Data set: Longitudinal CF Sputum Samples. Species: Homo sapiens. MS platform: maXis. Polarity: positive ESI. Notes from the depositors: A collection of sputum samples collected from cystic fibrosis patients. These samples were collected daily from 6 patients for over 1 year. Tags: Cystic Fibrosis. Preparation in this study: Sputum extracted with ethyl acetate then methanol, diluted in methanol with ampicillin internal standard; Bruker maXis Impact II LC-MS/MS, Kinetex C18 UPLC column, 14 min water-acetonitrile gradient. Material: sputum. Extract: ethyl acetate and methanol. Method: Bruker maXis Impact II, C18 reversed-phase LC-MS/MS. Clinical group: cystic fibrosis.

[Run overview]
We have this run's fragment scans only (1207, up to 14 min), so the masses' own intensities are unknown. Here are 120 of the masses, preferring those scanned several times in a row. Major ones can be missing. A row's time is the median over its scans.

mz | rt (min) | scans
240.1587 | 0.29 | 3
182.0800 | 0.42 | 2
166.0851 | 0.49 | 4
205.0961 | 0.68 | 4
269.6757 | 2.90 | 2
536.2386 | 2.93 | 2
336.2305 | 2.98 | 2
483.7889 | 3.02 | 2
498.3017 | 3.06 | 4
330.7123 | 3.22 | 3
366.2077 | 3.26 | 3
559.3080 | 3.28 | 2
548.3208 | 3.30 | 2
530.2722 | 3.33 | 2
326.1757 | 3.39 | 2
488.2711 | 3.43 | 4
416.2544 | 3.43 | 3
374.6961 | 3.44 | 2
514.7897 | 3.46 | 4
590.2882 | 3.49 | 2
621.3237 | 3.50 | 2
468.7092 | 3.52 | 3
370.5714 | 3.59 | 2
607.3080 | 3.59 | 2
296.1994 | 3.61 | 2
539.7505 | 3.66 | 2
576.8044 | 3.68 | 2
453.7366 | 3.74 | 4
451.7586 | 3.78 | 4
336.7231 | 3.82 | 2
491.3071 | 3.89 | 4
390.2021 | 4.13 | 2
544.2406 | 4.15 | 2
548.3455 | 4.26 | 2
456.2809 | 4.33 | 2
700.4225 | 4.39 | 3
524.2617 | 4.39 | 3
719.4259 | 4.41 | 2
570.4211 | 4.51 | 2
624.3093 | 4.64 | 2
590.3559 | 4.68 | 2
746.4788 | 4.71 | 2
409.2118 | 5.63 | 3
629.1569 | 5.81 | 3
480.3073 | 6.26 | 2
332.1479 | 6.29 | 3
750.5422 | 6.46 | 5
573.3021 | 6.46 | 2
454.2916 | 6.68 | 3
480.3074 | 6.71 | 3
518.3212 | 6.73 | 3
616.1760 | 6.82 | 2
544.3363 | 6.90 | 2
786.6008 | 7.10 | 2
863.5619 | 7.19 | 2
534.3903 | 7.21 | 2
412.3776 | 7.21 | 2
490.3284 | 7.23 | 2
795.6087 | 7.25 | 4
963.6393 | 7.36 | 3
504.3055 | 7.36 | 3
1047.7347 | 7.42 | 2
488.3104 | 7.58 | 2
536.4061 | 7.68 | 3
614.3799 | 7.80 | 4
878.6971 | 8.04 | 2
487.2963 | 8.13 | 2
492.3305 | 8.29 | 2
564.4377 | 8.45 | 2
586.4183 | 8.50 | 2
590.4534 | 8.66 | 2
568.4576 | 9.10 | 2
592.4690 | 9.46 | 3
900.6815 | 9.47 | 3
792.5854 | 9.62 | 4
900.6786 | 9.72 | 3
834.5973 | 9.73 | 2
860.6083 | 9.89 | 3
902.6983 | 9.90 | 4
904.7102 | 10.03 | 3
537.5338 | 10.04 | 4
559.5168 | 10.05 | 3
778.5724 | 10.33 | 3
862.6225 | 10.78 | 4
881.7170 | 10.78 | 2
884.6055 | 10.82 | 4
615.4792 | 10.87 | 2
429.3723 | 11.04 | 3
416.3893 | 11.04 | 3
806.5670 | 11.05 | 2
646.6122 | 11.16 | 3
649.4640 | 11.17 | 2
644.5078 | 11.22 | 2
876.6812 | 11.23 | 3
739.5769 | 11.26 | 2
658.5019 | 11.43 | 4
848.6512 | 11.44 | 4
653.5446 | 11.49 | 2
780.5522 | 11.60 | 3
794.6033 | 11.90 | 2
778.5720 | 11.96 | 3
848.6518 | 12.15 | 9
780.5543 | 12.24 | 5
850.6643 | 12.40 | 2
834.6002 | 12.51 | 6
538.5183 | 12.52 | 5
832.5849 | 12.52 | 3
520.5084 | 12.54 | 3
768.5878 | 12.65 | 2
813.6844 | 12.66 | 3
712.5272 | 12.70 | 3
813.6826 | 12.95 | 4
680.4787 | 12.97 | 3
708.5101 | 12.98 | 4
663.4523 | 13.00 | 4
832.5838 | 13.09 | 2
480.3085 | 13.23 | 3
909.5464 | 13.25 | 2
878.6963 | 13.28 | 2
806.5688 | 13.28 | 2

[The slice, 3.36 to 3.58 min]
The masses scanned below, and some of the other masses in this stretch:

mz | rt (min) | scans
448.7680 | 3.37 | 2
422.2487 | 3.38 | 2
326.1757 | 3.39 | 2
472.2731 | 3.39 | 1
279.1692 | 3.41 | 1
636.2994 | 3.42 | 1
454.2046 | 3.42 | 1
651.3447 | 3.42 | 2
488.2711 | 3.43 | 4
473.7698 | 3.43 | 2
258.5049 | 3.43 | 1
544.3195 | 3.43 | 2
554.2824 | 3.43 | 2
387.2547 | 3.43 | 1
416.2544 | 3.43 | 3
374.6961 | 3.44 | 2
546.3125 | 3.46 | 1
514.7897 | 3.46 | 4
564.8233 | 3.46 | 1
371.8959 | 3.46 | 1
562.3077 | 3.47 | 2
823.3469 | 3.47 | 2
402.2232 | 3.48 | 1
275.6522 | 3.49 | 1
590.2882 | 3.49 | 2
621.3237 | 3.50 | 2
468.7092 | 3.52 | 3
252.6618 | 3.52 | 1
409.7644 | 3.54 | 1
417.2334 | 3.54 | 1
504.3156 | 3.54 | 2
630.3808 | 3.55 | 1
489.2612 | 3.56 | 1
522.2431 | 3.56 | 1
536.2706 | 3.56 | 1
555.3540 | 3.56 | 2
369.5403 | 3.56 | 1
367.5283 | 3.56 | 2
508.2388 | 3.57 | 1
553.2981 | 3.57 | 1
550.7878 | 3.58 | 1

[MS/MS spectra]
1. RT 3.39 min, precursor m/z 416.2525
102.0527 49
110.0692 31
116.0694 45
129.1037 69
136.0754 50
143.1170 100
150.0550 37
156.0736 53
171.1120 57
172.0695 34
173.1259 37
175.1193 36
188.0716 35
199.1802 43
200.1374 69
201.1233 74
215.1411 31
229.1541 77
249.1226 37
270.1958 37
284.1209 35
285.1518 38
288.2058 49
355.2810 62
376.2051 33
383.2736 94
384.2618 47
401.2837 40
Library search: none. Formula: undetermined. Small ions: 143.1170 C7H15N2O+, 116.0694 C5H10NO2+.

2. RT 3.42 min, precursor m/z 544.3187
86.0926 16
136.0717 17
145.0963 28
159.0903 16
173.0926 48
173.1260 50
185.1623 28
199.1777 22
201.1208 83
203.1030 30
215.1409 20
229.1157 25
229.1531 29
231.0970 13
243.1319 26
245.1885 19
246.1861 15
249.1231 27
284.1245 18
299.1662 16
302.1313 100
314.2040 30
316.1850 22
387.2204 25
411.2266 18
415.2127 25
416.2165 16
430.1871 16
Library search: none. Formula: undetermined. Small ions: 159.0903 C10H11N2+, 145.0963 C6H13N2O2+. Commonly read as 159.0903 (tryptophan immonium), though other structures fit.

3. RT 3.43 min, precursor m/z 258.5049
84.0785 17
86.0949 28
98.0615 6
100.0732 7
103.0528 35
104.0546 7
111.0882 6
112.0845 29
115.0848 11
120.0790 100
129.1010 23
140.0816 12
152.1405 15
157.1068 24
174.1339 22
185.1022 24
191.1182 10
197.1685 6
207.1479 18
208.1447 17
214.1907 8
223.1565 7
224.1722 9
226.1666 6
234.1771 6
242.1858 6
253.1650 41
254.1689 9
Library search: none. Formula: undetermined.

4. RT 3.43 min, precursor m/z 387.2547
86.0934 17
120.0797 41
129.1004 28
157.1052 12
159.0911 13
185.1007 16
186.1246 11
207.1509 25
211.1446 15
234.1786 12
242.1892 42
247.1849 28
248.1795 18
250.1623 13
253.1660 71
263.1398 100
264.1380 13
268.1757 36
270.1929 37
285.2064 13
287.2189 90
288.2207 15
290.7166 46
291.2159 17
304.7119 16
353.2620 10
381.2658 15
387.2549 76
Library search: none. Formula: undetermined. Small ions: 120.0797 C8H10N+. Commonly read as 120.0797 (phenylalanine immonium), though other structures fit.

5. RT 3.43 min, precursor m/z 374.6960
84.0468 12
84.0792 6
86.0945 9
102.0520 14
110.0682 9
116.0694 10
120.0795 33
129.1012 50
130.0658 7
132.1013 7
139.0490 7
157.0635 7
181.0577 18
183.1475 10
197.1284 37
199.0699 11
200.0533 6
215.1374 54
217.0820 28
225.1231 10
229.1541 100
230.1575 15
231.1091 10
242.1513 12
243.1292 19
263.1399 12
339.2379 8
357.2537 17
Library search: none. Formula: undetermined. Small ions: 139.0490 C6H7N2O2+, 129.1012 C6H13N2O+, 120.0795 C8H10N+, 116.0694 C5H10NO2+. Commonly read as 120.0795 (phenylalanine immonium), though other structures fit.

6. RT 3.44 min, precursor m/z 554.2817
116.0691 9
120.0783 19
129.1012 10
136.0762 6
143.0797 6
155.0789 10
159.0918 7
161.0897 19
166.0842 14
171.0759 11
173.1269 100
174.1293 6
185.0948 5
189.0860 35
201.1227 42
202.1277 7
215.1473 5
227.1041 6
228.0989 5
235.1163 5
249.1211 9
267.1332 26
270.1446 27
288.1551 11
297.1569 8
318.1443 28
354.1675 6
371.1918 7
Likely formula C25H39N5O9 ([M+H]+, ion C25H40N5O9+).
Ranked candidates for C25H39N5O9 [M+H]+:
- CC(C)CC(NC(=O)C(N)CO)C(=O)NC(CO)C(=O)NC(C(=O)NC(Cc1ccccc1)C(=O)O)C(C)O (in silico) 0.07
- CCC(C)C(NC(=O)C(N)CO)C(=O)NC(CO)C(=O)NC(C(=O)NC(Cc1ccccc1)C(=O)O)C(C)O (in silico) 0.04
- none of these 0.89
Peak assignments:
- 318.1443: C18H22O5+•
- 297.1569: C18H21N2O2+
- 249.1211: C13H17N2O3+
- 227.1041: C15H15O2+
- 189.0860: C7H13N2O4+
- 185.0948: C13H13O+
- 173.1269: C8H17N2O2+
- 171.0759: C7H11N2O3+
- 166.0842: C9H12NO2+
- 161.0897: C6H13N2O3+
- 155.0789: C5H9N5O+•
- 143.0797: C6H11N2O2+
- 129.1012: C6H13N2O+
- 116.0691: C5H10NO2+

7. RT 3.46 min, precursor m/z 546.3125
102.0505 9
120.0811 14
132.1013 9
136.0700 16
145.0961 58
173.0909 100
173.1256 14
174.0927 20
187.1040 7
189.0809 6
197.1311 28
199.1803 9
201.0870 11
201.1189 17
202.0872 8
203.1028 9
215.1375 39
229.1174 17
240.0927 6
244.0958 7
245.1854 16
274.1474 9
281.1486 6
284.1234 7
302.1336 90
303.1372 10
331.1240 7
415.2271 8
Tentative composition C24H44N5O9+.
Peak assignments:
- 302.1336: C14H22O7+•
- 215.1375: C10H19N2O3+
- 201.0870: C11H11N3O+•
- 197.1311: C15H17+
- 173.0909: C7H13N2O3+
- 145.0961: C6H13N2O2+
- 136.0700: C3H10N3O3+
- 132.1013: C6H14NO2+

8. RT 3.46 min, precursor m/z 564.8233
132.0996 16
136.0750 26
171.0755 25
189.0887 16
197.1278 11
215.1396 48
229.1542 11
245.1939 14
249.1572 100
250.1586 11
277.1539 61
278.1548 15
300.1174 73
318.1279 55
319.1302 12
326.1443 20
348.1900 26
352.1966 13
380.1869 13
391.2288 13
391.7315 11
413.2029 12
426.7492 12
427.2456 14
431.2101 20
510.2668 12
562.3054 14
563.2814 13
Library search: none. Formula: undetermined. Small ions: 171.0755 C7H11N2O3+, 136.0750 C8H10NO+. Commonly read as 136.0750 (tyrosine immonium), though other structures fit.

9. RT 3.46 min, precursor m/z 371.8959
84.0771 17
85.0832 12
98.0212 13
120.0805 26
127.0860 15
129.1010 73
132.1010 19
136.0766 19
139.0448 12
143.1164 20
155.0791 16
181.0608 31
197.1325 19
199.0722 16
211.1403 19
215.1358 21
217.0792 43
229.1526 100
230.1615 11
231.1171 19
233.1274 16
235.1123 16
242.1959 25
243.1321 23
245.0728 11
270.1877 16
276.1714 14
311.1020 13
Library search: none. Formula: undetermined. Small ions: 143.1164 C7H15N2O+, 132.1010 C6H14NO2+, 129.1010 C6H13N2O+, 127.0860 C6H11N2O+.

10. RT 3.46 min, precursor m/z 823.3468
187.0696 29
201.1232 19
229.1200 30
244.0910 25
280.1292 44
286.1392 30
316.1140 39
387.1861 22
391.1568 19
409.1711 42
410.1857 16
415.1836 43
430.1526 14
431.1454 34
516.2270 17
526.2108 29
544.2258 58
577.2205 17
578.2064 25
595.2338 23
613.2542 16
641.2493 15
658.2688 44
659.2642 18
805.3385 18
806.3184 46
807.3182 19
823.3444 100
Likely formula C35H50N8O15 ([M+H]+, ion C35H51N8O15+).
Ranked candidates for C35H50N8O15 [M+H]+:
- CC(C)CC(NC(=O)C(N)CC(=O)O)C(=O)NCC(=O)NC(CCC(=O)O)C(=O)NC(CCC(=O)O)C(=O)NC(CC(N)=O)C(=O)NC(Cc1ccccc1)C(=O)O 0.19
- CC(C)CC(N)C(=O)NC(CC(=O)O)C(=O)NCC(=O)NC(CCC(=O)O)C(=O)NC(CCC(=O)O)C(=O)NC(CC(N)=O)C(=O)NC(Cc1ccccc1)C(=O)O (in silico) 0.03
- none of these 0.78
Peak assignments:
- 823.3444: C35H51N8O15+ (precursor)
- 807.3182: C35H49N7O15+•
- 578.2064: C27H34N2O12+•
- 526.2108: C22H32N5O10+
- 387.1861: C17H23N8O3+
- 316.1140: C15H16N4O4+•
- 286.1392: C13H16N7O+
- 280.1292: C16H16N4O+•
- 244.0910: C9H14N3O5+
- 229.1200: C15H17O2+
- 187.0696: C7H11N2O4+

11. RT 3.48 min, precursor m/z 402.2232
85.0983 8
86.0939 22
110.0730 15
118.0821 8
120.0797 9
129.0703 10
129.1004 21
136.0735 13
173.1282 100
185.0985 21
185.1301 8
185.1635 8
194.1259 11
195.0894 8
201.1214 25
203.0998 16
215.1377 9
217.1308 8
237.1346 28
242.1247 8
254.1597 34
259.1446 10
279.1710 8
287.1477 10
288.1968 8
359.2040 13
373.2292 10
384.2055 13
Tentative composition C18H32N3O7+. A better scan would help confirm this.

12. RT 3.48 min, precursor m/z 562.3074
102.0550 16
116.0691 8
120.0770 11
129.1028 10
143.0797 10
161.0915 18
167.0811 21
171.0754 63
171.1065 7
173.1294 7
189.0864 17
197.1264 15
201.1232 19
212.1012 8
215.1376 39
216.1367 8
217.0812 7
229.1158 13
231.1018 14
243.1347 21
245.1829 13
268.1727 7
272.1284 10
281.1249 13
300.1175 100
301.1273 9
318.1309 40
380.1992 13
Tentative composition C24H44N5O10+.
Peak assignments:
- 380.1992: C15H30N3O8+
- 301.1273: C15H17N4O3+
- 300.1175: C14H20O7+•
- 281.1249: C15H15N5O+•
- 272.1284: C19H16N2+•
- 268.1727: C11H26NO6+
- 243.1347: C14H17N3O+•
- 231.1018: C17H13N+•
- 229.1158: C10H17N2O4+
- 216.1367: C14H18NO+
- 215.1376: C10H19N2O3+
- 212.1012: C9H14N3O3+
- 197.1264: C10H17N2O2+
- 171.0754: C7H11N2O3+
- 161.0915: C6H13N2O3+
- 143.0797: C6H11N2O2+
- 116.0691: C5H10NO2+
- 102.0550: C4H8NO2+

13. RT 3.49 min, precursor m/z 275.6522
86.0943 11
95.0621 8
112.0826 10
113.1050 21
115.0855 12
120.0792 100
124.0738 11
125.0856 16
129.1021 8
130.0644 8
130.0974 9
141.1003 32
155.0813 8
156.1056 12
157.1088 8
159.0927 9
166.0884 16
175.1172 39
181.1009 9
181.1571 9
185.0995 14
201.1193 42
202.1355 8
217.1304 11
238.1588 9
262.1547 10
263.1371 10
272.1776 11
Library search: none. Formula: undetermined.

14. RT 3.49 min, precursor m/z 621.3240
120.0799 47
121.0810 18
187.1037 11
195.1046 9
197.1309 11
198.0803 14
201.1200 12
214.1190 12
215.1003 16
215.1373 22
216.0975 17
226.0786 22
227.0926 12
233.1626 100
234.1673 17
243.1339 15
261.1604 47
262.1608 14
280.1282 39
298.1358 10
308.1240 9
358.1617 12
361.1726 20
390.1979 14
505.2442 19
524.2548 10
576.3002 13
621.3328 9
Likely formula C29H44N6O9 ([M+H]+, ion C29H45N6O9+). Class: Carboxylic acids and derivatives.
Ranked candidates for C29H44N6O9 [M+H]+:
- CCC(C)C(NC(=O)C(N)Cc1ccccc1)C(=O)NC(CCC(=O)O)C(=O)NC(CC(N)=O)C(=O)NC(C(=O)O)C(C)C (in silico) 0.06
- CC(C)CC(NC(=O)C(N)Cc1ccccc1)C(=O)NC(CCC(=O)O)C(=O)NC(CC(N)=O)C(=O)NC(C(=O)O)C(C)C (in silico) 0.05
- none of these 0.89
Peak assignments:
- 524.2548: C25H38N3O9+
- 361.1726: C19H25N2O5+
- 358.1617: C20H24NO5+
- 298.1358: C11H18N6O4+•
- 280.1282: C15H20O5+•
- 243.1339: C12H15N6+
- 233.1626: C14H21N2O+
- 227.0926: C14H13NO2+•
- 226.0786: C7H10N6O3+•
- 215.1373: C10H19N2O3+
- 215.1003: C9H15N2O4+
- 197.1309: C15H17+
- 120.0799: C8H10N+

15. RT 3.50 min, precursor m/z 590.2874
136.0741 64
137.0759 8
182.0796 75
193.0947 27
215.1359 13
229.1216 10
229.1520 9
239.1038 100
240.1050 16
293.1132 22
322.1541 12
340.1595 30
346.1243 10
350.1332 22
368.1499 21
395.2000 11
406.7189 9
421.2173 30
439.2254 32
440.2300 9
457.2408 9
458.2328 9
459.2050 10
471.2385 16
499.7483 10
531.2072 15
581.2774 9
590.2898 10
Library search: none. Formula: undetermined. Small ions: 136.0741 C8H10NO+. Commonly read as 136.0741 (tyrosine immonium), though other structures fit.

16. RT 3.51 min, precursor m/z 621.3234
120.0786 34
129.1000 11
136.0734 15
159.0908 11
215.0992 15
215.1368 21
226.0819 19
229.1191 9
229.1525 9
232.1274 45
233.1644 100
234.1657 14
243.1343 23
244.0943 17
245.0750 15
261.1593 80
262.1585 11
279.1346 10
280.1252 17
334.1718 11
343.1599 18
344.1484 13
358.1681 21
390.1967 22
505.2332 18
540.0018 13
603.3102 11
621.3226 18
Likely formula C29H44N6O9 ([M+H]+, ion C29H45N6O9+).
Ranked candidates for C29H44N6O9 [M+H]+:
- CCC(C)C(NC(=O)C(N)Cc1ccccc1)C(=O)NC(CCC(=O)O)C(=O)NC(CC(N)=O)C(=O)NC(C(=O)O)C(C)C (in silico) 0.06
- CC(C)CC(NC(=O)C(N)Cc1ccccc1)C(=O)NC(CCC(=O)O)C(=O)NC(CC(N)=O)C(=O)NC(C(=O)O)C(C)C (in silico) 0.05
- none of these 0.89
Peak assignments:
- 621.3226: C29H45N6O9+ (precursor)
- 603.3102: C29H43N6O8+
- 358.1681: C14H24N5O6+
- 334.1718: C15H22N6O3+•
- 280.1252: C11H16N6O3+•
- 245.0750: C9H13N2O6+
- 244.0943: C14H14NO3+
- 243.1343: C14H17N3O+•
- 232.1274: C9H18N3O4+
- 229.1525: C11H21N2O3+
- 226.0819: C11H14O5+•
- 215.1368: C10H19N2O3+
- 215.0992: C7H13N5O3+•
- 159.0908: C10H11N2+
- 136.0734: C6H8N4+•

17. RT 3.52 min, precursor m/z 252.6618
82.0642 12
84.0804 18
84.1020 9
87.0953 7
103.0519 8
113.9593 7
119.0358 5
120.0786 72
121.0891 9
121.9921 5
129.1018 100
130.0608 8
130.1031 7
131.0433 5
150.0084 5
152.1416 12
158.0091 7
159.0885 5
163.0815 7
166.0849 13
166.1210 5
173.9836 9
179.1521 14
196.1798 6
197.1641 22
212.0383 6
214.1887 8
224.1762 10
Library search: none. Formula: undetermined.

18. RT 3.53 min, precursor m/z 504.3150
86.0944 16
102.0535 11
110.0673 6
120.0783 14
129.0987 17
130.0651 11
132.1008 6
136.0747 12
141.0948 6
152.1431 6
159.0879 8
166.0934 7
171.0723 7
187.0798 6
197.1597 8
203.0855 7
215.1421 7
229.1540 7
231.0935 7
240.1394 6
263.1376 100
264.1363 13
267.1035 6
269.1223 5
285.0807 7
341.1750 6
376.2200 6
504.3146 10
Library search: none. Formula: undetermined. Small ions: 136.0747 C8H10NO+, 132.1008 C6H14NO2+, 102.0535 C4H8NO2+.

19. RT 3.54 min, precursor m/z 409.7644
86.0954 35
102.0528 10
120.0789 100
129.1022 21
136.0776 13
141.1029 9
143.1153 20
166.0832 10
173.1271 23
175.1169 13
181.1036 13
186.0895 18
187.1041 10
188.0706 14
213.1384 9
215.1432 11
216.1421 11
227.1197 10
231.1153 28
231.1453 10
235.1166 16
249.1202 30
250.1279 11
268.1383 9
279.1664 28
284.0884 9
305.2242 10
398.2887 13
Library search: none. Formula: undetermined. Small ions: 173.1271 C8H17N2O2+, 86.0954 C5H12N+. Commonly read as 86.0954 (leucine or isoleucine immonium), though other structures fit.

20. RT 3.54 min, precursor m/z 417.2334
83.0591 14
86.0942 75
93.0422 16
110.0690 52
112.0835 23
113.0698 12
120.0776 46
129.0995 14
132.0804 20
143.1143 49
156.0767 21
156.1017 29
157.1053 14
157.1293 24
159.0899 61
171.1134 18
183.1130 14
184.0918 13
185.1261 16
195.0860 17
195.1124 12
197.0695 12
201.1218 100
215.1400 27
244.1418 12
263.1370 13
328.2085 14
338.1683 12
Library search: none. Formula: undetermined. Small ions: 159.0899 C10H11N2+, 113.0698 C5H9N2O+. Commonly read as 159.0899 (tryptophan immonium), though other structures fit.

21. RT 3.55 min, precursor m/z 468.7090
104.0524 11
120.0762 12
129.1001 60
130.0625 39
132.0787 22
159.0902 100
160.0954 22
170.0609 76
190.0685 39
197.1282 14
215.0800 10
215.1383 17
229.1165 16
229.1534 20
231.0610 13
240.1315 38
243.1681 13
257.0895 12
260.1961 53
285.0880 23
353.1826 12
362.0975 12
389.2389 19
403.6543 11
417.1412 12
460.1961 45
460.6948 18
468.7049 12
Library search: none. Formula: undetermined. Small ions: 159.0902 C10H11N2+. Commonly read as 159.0902 (tryptophan immonium), though other structures fit.

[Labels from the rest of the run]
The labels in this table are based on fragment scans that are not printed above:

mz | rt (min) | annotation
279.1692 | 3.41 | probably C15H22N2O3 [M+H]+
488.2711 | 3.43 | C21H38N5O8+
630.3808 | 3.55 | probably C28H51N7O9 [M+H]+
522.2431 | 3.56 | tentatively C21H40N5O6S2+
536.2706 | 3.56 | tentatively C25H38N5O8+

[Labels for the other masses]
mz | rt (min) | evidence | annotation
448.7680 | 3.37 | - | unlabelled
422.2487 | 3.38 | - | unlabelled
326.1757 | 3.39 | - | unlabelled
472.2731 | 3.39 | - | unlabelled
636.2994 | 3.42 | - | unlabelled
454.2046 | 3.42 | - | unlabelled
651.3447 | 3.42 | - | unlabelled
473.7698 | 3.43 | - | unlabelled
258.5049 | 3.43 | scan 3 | unlabelled
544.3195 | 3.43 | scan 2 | unlabelled
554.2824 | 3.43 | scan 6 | probably C25H39N5O9 [M+H]+
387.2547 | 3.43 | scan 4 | unlabelled
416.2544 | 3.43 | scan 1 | unlabelled
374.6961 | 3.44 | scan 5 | unlabelled
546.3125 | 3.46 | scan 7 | tentatively C24H44N5O9+
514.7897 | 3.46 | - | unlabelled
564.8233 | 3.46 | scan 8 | unlabelled
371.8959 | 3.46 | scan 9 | unlabelled
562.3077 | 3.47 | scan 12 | tentatively C24H44N5O10+
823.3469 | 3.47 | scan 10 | probably C35H50N8O15 [M+H]+
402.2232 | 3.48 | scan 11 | tentatively C18H32N3O7+
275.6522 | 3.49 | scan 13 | unlabelled
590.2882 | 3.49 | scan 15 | unlabelled
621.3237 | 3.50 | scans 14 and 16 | probably C29H44N6O9 [M+H]+
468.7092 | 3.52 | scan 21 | unlabelled
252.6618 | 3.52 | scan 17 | unlabelled
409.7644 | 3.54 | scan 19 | unlabelled
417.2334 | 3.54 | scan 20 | unlabelled
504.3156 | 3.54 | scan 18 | unlabelled
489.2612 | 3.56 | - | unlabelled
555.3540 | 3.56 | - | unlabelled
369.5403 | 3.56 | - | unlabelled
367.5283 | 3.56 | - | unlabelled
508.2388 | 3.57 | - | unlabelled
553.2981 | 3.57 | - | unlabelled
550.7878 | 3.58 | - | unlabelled